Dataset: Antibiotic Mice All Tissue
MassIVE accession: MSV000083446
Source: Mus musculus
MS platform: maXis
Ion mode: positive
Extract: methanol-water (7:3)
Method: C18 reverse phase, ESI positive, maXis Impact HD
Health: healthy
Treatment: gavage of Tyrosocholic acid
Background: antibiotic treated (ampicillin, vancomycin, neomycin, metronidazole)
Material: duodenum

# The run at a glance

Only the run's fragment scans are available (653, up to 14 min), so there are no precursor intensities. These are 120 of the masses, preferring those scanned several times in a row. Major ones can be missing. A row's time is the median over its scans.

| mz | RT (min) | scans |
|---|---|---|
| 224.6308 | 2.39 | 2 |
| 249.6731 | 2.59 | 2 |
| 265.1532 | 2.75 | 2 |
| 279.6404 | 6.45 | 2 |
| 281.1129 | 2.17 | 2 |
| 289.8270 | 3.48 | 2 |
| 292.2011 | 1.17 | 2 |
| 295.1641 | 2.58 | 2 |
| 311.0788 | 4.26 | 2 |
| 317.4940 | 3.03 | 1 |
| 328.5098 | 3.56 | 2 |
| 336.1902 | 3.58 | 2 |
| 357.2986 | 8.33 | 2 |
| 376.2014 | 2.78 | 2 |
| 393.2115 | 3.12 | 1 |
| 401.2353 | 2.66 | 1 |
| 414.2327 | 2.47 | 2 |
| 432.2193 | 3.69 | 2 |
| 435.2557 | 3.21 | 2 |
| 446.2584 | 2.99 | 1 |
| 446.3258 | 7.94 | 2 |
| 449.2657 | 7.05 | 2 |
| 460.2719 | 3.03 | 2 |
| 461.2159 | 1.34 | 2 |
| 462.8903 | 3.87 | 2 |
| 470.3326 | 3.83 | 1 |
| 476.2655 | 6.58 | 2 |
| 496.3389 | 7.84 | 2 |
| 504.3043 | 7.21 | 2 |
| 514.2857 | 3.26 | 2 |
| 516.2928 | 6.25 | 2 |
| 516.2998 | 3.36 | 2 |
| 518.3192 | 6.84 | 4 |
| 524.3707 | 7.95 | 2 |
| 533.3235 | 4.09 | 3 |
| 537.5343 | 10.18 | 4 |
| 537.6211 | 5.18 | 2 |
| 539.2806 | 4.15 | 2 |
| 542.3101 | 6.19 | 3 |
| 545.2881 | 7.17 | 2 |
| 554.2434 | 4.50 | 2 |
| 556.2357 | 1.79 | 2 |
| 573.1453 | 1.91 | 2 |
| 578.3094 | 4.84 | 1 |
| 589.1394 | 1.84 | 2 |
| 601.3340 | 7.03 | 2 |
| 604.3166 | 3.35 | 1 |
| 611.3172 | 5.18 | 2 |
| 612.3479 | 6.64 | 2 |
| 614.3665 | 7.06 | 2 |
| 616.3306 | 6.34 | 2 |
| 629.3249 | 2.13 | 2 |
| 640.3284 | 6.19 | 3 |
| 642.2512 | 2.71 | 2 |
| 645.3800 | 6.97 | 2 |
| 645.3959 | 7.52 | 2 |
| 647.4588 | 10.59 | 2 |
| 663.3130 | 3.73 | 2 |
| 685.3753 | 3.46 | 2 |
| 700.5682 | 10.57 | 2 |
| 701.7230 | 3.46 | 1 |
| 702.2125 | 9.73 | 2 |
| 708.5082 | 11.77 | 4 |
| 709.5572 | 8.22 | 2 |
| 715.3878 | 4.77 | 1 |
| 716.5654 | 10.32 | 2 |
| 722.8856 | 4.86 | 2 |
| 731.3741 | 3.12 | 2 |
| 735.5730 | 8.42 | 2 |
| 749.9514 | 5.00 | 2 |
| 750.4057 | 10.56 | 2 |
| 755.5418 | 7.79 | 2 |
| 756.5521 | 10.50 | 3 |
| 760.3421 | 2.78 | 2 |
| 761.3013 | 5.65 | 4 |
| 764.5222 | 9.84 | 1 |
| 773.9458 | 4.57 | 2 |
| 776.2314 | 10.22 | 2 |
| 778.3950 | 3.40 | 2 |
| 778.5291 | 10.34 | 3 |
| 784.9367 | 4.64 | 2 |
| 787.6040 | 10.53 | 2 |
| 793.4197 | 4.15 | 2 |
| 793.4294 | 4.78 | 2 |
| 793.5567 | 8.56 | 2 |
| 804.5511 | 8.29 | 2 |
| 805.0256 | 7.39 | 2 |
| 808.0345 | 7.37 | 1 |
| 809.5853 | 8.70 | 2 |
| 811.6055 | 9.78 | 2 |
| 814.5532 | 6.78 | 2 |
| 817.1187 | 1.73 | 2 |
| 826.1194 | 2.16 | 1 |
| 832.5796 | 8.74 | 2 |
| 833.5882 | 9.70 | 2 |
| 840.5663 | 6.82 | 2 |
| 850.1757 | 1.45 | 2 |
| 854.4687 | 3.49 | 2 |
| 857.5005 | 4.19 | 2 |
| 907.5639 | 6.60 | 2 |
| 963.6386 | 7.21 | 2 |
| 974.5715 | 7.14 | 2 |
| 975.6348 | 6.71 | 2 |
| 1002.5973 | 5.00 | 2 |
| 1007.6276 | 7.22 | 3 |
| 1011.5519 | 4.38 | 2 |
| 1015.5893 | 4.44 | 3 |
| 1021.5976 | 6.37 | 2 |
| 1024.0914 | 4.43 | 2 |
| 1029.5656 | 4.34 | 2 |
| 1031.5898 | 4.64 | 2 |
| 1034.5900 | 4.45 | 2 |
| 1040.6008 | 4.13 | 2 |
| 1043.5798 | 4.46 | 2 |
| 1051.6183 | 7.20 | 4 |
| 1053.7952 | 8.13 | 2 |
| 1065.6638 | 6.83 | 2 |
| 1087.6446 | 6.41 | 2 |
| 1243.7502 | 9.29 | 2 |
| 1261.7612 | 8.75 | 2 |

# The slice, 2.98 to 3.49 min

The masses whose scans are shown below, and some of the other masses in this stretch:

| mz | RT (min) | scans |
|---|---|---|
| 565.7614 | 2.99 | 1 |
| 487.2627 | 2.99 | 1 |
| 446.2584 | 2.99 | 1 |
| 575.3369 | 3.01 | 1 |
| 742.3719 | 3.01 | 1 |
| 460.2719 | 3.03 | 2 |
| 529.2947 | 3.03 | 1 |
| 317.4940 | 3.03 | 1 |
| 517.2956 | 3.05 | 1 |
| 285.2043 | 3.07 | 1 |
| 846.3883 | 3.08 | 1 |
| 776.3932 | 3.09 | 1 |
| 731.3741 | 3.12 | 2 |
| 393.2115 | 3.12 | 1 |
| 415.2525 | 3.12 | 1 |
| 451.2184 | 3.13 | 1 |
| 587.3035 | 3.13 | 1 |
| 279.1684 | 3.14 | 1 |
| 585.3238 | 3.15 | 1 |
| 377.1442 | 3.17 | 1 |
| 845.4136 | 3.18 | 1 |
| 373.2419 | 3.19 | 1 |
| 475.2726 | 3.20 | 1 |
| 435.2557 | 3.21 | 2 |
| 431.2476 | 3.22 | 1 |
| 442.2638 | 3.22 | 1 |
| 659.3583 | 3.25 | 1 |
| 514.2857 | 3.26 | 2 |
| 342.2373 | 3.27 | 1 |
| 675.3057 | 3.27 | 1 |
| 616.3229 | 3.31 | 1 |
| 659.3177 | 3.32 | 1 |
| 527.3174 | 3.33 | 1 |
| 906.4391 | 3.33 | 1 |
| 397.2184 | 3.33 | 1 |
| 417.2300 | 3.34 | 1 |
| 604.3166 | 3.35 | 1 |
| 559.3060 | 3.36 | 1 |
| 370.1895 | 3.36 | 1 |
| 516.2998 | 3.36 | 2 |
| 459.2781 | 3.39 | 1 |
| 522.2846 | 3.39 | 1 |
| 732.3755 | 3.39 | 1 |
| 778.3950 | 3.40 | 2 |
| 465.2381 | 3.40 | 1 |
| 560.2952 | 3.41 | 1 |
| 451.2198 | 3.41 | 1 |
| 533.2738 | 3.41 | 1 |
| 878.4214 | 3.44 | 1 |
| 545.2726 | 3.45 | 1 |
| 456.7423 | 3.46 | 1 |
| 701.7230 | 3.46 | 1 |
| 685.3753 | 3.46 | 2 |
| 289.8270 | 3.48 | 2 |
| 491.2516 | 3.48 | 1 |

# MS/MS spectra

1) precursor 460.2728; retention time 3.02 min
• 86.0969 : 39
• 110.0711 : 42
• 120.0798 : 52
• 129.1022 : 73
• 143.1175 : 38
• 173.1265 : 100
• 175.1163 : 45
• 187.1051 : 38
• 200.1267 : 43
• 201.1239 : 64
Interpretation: Likely formula C20H37N5O7 ([M+H]+, ion C20H38N5O7+). This scan alone may not settle the call.
Peak formulas, by exact mass: 86.0969 C5H12N+; 110.0711 C5H8N3+; 120.0798 C8H10N+; 143.1175 C7H15N2O+; 200.1267 C10H18NO3+; 201.1239 C9H17N2O3+

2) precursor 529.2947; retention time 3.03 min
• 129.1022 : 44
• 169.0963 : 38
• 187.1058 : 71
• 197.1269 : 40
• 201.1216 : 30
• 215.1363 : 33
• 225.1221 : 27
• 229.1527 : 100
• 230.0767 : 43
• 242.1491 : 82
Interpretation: No annotation.

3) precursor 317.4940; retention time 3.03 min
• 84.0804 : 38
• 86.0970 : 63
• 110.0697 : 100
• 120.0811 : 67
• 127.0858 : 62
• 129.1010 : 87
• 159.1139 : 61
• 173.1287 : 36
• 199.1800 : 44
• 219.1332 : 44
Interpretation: Fragments with one fitting formula: 86.0970 C5H12N+, 84.0804 C5H10N+. Possible markers: 86.0970 (leucine or isoleucine immonium), 84.0804 (lysine or pipecolate immonium).

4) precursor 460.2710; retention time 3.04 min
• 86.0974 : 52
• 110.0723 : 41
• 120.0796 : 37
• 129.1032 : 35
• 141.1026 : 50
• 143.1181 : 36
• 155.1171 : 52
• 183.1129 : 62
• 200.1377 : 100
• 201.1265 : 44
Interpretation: Fragments with one fitting formula: 143.1181 C7H15N2O+, 141.1026 C7H13N2O+.

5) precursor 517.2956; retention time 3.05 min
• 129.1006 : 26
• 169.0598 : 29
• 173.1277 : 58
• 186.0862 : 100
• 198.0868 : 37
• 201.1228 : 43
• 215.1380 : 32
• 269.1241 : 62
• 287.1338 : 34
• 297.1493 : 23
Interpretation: No annotation.

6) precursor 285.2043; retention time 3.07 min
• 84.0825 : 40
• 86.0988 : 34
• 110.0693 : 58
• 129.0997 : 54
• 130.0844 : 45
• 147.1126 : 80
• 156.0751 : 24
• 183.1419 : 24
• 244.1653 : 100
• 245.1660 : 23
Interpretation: Unassigned.

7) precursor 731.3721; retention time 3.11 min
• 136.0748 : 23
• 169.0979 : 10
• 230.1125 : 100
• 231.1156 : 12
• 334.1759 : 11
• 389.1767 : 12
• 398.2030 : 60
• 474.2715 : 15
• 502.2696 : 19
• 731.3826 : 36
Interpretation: Ion formula probably C34H51N8O10+.
Peak formulas, by exact mass: 136.0748 C8H10NO+; 502.2696 C30H36N3O4+

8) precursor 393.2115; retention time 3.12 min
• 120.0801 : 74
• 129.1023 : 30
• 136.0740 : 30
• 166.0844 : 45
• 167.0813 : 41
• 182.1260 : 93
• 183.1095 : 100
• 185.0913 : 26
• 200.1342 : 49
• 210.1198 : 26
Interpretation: Likely formula C19H28N4O5 ([M+H]+, ion C19H29N4O5+).
Ranked candidates for C19H28N4O5 [M+H]+: Gln-Val-Phe, CC(C)C(NC(=O)C(N)CCC(N)=O)C(=O)NC(Cc1ccccc1)C(=O)O (0.10); not listed (0.90)
Peak formulas, by exact mass: 120.0801 C8H10N+; 167.0813 C8H11N2O2+; 183.1095 C4H15N4O4+; 185.0913 C8H13N2O3+

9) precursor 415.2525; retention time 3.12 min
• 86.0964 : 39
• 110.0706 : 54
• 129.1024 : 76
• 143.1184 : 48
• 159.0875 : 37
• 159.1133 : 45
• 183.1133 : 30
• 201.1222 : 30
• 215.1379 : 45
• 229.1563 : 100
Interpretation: Fragments with one fitting formula: 143.1184 C7H15N2O+, 86.0964 C5H12N+. Possible markers: 86.0964 (leucine or isoleucine immonium).

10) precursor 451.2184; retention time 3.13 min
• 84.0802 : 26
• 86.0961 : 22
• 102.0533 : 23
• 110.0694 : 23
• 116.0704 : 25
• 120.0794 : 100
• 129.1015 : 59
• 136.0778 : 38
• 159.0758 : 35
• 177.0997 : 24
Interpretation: Likely formula C21H30N4O7 ([M+H]+, ion C21H31N4O7+).
Peak formulas, by exact mass: 84.0802 C5H10N+; 86.0961 C5H12N+; 116.0704 C5H10NO2+; 120.0794 C8H10N+; 159.0758 C6H11N2O3+

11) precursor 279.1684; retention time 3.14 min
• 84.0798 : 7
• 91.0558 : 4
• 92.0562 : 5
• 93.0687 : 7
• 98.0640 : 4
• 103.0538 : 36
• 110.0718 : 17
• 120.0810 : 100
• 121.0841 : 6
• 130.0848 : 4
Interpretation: Tentatively 2-[[(2S)-2-amino-3-phenylpropanoyl]amino]hexanoic acid, CCCCC(NC(=O)C(N)Cc1ccccc1)C(=O)O or a related isomer (C15H22N2O3, [M+H]+). Class: Carboxylic acids and derivatives.
Peak formulas, by exact mass: 84.0798 C5H10N+; 93.0687 C7H9+; 103.0538 C8H7+; 120.0810 C8H10N+; 130.0848 C6H12NO2+

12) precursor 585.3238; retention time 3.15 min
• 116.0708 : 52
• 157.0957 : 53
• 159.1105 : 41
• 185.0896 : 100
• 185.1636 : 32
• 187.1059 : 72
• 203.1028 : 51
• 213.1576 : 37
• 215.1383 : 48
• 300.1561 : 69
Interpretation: Fragments with one fitting formula: 116.0708 C5H10NO2+.

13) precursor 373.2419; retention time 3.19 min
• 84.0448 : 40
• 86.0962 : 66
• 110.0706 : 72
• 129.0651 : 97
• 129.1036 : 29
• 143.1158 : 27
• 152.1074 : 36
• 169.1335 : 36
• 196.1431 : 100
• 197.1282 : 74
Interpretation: Likely formula C17H32N4O5 ([M+H]+, ion C17H33N4O5+). This scan alone may not settle the call.
Peak formulas, by exact mass: 84.0448 C4H6NO+; 86.0962 C5H12N+; 110.0706 C5H8N3+; 129.0651 C5H9N2O2+; 152.1074 C9H14NO+; 169.1335 C9H17N2O+; 196.1431 C10H18N3O+; 197.1282 C10H17N2O2+

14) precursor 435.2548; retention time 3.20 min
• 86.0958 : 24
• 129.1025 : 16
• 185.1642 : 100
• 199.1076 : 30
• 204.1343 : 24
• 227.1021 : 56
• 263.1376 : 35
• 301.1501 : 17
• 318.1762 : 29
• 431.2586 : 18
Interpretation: Fragments with one fitting formula: 86.0958 C5H12N+. Possible markers: 86.0958 (leucine or isoleucine immonium).

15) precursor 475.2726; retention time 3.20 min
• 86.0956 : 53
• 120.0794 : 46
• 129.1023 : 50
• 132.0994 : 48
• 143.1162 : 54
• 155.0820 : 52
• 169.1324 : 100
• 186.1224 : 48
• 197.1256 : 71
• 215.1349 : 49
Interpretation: Fragments with one fitting formula: 86.0956 C5H12N+. Possible markers: 86.0956 (leucine or isoleucine immonium).

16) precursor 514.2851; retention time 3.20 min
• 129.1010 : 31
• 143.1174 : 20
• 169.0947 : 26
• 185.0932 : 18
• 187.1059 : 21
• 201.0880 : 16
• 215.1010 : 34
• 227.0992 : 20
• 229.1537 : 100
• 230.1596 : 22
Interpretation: Unassigned.

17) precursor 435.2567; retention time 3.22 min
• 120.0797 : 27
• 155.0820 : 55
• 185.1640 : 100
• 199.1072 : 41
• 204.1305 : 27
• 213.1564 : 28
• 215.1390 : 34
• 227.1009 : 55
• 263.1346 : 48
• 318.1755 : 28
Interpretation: Unassigned.

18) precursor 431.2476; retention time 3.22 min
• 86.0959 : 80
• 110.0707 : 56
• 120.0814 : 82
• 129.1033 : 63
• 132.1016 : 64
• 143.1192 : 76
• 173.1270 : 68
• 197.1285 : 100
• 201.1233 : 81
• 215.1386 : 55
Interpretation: Fragments with one fitting formula: 120.0814 C8H10N+, 86.0959 C5H12N+. Possible markers: 120.0814 (phenylalanine immonium), 86.0959 (leucine or isoleucine immonium).

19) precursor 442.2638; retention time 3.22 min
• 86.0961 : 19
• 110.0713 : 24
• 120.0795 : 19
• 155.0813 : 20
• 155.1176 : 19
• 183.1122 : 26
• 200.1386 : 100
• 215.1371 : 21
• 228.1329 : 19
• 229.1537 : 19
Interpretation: Fragments with one fitting formula: 86.0961 C5H12N+. Possible markers: 86.0961 (leucine or isoleucine immonium).

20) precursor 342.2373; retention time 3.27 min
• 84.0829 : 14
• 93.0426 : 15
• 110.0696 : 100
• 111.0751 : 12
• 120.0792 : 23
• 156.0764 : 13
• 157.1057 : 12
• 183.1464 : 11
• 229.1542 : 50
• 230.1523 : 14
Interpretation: Formula candidates: C17H32N3O4+, score 0.17.

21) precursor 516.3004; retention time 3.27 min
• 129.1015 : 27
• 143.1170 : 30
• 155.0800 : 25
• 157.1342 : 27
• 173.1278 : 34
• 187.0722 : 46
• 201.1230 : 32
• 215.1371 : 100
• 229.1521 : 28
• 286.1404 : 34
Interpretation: Ion formula probably C23H42N5O8+. This scan alone may not settle the call.
Peak formulas, by exact mass: 143.1170 C7H15N2O+; 155.0800 C7H11N2O2+; 157.1342 C8H17N2O+; 173.1278 C8H17N2O2+; 187.0722 C10H9N3O+•; 201.1230 C9H17N2O3+

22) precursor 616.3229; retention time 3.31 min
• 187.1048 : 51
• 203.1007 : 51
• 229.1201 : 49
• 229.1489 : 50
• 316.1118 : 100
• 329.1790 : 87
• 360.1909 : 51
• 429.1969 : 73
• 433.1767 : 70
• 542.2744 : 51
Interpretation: Unassigned.

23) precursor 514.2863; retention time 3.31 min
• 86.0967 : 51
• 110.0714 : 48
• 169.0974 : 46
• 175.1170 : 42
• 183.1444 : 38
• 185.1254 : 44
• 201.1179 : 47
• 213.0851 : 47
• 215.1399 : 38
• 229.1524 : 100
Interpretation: Fragments with one fitting formula: 86.0967 C5H12N+. Possible markers: 86.0967 (leucine or isoleucine immonium).

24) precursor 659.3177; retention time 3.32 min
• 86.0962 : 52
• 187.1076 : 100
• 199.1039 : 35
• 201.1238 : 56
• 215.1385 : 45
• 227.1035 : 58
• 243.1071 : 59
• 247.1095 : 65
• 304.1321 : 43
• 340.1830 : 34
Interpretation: Fragments with one fitting formula: 86.0962 C5H12N+. Possible markers: 86.0962 (leucine or isoleucine immonium).

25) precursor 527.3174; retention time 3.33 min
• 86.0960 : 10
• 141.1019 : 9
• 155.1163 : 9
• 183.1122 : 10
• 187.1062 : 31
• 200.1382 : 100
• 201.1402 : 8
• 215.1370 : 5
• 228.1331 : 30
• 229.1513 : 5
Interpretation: Ion formula probably C24H43N6O7+.
Peak formulas, by exact mass: 86.0960 C5H12N+; 141.1019 C7H13N2O+; 155.1163 C8H15N2O+; 183.1122 C9H15N2O2+; 187.1062 C8H15N2O3+; 200.1382 C9H18N3O2+; 228.1331 C10H18N3O3+

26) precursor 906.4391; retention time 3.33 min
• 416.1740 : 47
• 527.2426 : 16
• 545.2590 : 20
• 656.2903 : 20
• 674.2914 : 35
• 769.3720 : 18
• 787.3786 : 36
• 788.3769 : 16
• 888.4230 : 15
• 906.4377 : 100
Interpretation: Neutral losses: H2O to 888.4230.

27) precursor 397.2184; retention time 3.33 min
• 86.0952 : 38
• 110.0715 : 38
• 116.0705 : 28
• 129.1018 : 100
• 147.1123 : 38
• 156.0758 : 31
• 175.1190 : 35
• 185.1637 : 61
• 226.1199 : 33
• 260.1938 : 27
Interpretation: Fragments with one fitting formula: 116.0705 C5H10NO2+, 86.0952 C5H12N+. Possible markers: 86.0952 (leucine or isoleucine immonium).

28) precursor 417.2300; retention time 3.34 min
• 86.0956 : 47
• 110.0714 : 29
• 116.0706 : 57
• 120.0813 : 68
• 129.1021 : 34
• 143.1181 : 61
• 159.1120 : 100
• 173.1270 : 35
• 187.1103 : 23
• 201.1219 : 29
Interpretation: Fragments with one fitting formula: 143.1181 C7H15N2O+, 120.0813 C8H10N+, 116.0706 C5H10NO2+, 86.0956 C5H12N+. Possible markers: 120.0813 (phenylalanine immonium), 86.0956 (leucine or isoleucine immonium).

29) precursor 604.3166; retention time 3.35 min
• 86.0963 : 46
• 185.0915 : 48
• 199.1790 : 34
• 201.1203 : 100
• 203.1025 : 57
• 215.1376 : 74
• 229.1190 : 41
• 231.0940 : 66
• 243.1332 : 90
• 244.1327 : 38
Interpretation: Fragments with one fitting formula: 86.0963 C5H12N+. Possible markers: 86.0963 (leucine or isoleucine immonium).

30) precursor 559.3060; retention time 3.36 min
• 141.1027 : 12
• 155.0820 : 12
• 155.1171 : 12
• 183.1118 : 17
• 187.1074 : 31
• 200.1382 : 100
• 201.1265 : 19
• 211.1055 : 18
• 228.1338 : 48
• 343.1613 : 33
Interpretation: Likely formula C24H42N6O9 ([M+H]+, ion C24H43N6O9+).
Ranked candidates for C24H42N6O9 [M+H]+: CC(C)CC(NC(=O)C(N)CC(N)=O)C(=O)NC(CC(=O)O)C(=O)NC(C(=O)NC(C(=O)O)C(C)C)C(C)C (in silico) (0.15); not listed (0.85)
Peak formulas, by exact mass: 141.1027 C7H13N2O+; 155.0820 C7H11N2O2+; 155.1171 C8H15N2O+; 183.1118 C9H15N2O2+; 187.1074 C8H15N2O3+; 200.1382 C9H18N3O2+; 201.1265 C14H17O+; 228.1338 C10H18N3O3+

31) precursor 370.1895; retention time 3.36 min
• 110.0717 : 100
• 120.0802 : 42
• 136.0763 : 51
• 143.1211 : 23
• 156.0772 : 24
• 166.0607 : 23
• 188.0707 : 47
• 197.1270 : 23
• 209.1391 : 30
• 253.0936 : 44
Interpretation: Fragments with one fitting formula: 136.0763 C8H10NO+, 120.0802 C8H10N+. Possible markers: 136.0763 (tyrosine immonium), 120.0802 (phenylalanine immonium).

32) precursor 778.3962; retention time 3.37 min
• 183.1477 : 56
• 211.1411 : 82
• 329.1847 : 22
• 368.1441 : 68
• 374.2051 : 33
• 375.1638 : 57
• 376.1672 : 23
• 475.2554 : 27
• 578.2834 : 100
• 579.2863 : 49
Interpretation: Ion formula probably C36H56N7O12+.
Ranked candidates for C36H55N7O12 [M+H]+: CCC(C)C(NC(=O)C1CCCN1C(=O)C(NC(=O)C(N)C(C)O)C(C)C)C(=O)NC(Cc1ccc(O)cc1)C(=O)NC(CCC(=O)O)C(=O)NCC(=O)O (0.34); not listed (0.66)
Peak formulas, by exact mass: 183.1477 C10H19N2O+; 211.1411 C9H17N5O+•; 329.1847 C19H25N2O3+; 578.2834 C27H40N5O9+

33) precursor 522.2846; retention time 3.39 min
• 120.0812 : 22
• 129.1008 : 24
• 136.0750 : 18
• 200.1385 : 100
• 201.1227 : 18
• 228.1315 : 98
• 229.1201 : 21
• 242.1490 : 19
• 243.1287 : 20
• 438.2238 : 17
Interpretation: Fragments with one fitting formula: 120.0812 C8H10N+. Possible markers: 120.0812 (phenylalanine immonium).

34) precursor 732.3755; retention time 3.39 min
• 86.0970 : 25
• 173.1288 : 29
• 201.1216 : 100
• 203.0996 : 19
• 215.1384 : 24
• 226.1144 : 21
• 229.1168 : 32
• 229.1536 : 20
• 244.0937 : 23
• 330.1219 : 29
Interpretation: Fragments with one fitting formula: 86.0970 C5H12N+. Possible markers: 86.0970 (leucine or isoleucine immonium).

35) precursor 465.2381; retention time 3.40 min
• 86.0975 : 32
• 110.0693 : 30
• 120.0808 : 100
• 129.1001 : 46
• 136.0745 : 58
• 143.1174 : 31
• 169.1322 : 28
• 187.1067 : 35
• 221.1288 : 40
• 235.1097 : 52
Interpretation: Fragments with one fitting formula: 120.0808 C8H10N+. Possible markers: 120.0808 (phenylalanine immonium).

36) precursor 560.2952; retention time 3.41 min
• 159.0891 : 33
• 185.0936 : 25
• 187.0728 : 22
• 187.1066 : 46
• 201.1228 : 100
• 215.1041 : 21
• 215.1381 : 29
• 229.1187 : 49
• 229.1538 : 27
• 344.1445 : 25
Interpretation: No annotation.

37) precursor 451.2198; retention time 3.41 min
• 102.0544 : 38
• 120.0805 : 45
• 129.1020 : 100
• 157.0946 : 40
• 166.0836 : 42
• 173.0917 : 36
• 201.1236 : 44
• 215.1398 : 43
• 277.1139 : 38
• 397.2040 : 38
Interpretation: Fragments with one fitting formula: 120.0805 C8H10N+, 102.0544 C4H8NO2+. Possible markers: 120.0805 (phenylalanine immonium).

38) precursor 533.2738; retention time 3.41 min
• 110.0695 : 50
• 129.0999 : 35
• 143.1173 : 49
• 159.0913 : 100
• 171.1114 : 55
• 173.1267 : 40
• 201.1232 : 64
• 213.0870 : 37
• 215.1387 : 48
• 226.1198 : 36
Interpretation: No confident match or formula.

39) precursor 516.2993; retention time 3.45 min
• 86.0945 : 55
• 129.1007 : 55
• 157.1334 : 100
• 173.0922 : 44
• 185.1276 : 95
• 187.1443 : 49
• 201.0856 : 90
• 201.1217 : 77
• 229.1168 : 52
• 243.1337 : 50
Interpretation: Likely formula C23H41N5O8 ([M+H]+, ion C23H42N5O8+). This scan alone may not settle the call.
Peak formulas, by exact mass: 157.1334 C8H17N2O+; 173.0922 C7H13N2O3+; 185.1276 C9H17N2O2+; 187.1443 C9H19N2O2+; 201.0856 C8H13N2O4+; 201.1217 C9H17N2O3+; 229.1168 C10H17N2O4+; 243.1337 C11H19N2O4+

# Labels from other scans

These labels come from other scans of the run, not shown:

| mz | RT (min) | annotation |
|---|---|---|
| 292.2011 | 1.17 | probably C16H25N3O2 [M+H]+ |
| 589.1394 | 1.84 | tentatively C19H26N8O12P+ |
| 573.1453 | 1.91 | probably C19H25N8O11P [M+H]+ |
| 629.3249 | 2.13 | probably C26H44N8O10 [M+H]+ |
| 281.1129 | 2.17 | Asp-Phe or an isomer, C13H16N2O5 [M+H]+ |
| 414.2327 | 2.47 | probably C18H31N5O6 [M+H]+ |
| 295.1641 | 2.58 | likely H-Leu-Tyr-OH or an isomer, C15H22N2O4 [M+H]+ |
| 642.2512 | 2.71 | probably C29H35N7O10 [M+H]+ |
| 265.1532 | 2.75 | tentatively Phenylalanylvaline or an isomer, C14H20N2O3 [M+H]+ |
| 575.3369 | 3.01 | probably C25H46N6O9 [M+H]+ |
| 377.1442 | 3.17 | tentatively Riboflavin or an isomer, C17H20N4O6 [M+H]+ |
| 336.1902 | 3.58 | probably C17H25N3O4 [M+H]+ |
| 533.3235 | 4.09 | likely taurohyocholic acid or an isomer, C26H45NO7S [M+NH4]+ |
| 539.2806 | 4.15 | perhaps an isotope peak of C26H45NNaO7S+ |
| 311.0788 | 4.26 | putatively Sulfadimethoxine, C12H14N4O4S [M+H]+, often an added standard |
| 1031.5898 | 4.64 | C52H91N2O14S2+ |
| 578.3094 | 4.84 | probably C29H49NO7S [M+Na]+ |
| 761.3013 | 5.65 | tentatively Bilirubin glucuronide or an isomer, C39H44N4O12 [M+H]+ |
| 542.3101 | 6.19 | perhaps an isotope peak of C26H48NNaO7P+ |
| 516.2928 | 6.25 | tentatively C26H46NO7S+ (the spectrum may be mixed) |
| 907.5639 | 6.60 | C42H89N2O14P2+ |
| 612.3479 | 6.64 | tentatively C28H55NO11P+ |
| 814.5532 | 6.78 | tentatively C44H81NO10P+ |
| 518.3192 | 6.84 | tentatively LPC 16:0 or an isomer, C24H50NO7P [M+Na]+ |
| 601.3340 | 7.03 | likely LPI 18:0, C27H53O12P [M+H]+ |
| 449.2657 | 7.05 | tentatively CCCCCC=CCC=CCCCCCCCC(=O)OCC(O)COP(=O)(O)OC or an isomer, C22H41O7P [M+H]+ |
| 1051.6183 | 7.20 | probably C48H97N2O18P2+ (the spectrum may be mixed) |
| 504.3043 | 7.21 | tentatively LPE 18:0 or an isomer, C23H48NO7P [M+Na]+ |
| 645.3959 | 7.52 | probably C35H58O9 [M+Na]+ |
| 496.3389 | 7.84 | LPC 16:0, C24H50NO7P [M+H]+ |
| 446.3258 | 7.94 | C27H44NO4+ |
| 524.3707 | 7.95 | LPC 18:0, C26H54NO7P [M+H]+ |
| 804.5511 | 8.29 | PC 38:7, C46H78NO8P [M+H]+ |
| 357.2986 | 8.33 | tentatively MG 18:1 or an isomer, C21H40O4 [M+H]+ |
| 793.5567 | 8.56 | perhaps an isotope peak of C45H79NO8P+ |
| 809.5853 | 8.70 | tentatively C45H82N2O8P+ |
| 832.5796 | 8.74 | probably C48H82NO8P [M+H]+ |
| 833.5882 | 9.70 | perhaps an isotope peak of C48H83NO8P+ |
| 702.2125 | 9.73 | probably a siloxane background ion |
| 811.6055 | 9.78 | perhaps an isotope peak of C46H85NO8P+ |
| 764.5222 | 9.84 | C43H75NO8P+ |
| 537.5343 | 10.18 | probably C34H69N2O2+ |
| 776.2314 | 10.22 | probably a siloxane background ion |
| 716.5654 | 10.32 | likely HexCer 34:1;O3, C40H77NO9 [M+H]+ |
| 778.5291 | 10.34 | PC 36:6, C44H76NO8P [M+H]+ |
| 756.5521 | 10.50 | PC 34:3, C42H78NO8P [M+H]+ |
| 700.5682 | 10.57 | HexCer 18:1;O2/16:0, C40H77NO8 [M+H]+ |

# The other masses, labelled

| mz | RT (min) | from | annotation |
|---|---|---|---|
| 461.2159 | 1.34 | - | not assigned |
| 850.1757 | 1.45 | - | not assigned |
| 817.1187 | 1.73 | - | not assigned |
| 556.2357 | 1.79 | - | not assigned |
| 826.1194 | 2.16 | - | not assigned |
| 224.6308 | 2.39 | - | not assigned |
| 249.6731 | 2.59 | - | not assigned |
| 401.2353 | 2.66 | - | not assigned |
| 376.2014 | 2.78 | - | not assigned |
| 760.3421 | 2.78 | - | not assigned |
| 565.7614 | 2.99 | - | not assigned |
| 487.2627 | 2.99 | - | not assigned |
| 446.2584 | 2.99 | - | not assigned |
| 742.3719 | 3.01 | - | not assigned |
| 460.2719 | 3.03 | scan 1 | probably C20H37N5O7 [M+H]+ |
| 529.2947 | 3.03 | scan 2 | not assigned |
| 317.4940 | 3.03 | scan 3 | not assigned |
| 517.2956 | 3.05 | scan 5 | not assigned |
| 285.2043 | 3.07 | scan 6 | not assigned |
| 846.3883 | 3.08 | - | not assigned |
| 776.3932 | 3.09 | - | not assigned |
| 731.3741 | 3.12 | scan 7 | tentatively C34H51N8O10+ |
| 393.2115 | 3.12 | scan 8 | probably C19H28N4O5 [M+H]+ |
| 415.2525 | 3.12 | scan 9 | not assigned |
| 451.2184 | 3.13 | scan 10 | probably C21H30N4O7 [M+H]+ |
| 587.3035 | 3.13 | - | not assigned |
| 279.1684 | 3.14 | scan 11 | tentatively 2-[[(2S)-2-amino-3-phenylpropanoyl]amino]hexanoic acid or an isomer, C15H22N2O3 [M+H]+ |
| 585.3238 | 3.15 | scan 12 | not assigned |
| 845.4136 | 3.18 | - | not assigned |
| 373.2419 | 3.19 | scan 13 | probably C17H32N4O5 [M+H]+ |
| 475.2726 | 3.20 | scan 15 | not assigned |
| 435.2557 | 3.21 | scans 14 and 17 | not assigned |
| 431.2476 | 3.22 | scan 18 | not assigned |
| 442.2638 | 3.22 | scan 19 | not assigned |
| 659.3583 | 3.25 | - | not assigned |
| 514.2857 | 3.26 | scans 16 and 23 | not assigned |
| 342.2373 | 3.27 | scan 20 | not assigned |
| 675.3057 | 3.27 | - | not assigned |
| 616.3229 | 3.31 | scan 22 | not assigned |
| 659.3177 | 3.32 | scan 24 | not assigned |
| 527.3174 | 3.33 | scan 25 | tentatively C24H43N6O7+ |
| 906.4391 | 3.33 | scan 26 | not assigned |
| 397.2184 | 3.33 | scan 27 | not assigned |
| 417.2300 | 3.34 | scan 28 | not assigned |
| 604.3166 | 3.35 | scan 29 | not assigned |
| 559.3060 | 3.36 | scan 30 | probably C24H42N6O9 [M+H]+ |
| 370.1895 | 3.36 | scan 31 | not assigned |
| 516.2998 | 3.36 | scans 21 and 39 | probably C23H41N5O8 [M+H]+ |
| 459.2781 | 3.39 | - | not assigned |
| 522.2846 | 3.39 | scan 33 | not assigned |
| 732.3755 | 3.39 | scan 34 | not assigned |
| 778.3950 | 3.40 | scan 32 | tentatively C36H56N7O12+ |
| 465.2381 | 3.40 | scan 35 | not assigned |
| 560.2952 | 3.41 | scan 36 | not assigned |
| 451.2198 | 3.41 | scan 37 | not assigned |
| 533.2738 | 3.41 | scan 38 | not assigned |
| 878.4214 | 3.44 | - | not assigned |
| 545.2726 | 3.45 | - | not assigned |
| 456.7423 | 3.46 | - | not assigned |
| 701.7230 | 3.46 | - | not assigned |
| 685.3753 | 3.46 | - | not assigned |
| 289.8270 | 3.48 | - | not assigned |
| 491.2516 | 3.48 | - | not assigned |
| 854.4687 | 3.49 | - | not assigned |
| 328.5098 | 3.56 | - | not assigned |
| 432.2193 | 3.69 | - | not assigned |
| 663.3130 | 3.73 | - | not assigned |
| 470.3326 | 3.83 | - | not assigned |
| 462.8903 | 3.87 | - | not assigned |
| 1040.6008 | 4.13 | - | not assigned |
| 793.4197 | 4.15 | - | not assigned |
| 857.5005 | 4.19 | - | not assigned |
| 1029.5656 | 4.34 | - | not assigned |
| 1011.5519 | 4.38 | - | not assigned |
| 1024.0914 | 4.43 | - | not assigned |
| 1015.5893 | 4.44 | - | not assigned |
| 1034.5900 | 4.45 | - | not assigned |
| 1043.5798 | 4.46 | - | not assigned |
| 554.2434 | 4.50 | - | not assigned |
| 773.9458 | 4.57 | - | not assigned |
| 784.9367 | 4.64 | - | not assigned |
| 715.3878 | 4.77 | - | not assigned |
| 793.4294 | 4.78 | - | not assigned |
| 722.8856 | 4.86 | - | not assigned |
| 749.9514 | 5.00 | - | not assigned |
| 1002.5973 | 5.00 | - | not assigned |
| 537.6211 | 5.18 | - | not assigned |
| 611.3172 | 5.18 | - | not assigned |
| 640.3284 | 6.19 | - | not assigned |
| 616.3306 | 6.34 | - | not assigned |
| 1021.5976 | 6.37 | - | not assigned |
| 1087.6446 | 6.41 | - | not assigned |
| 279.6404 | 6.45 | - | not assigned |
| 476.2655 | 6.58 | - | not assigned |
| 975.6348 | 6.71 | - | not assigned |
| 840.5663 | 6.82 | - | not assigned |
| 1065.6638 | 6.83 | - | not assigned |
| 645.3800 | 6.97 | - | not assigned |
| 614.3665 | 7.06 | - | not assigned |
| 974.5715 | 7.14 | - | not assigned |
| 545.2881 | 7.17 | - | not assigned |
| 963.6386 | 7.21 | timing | probably [2M+H]+ of the molecule that gives 504.3043 (tentatively LPE 18:0 or an isomer) |
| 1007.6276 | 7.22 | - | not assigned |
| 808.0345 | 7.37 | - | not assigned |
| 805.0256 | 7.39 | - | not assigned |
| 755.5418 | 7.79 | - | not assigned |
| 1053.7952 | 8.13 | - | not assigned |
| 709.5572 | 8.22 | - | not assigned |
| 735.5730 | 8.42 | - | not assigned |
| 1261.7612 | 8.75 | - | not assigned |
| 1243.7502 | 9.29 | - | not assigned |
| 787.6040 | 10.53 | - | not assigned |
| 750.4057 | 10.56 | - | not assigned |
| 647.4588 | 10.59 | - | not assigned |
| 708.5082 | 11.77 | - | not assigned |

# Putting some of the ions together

- At 7.21 min, 2 masses probably come from one molecule, tentatively LPE 18:0 or an isomer (C23H48NO7P): 504.3043 [M+Na]+ and 963.6386 [2M+H]+.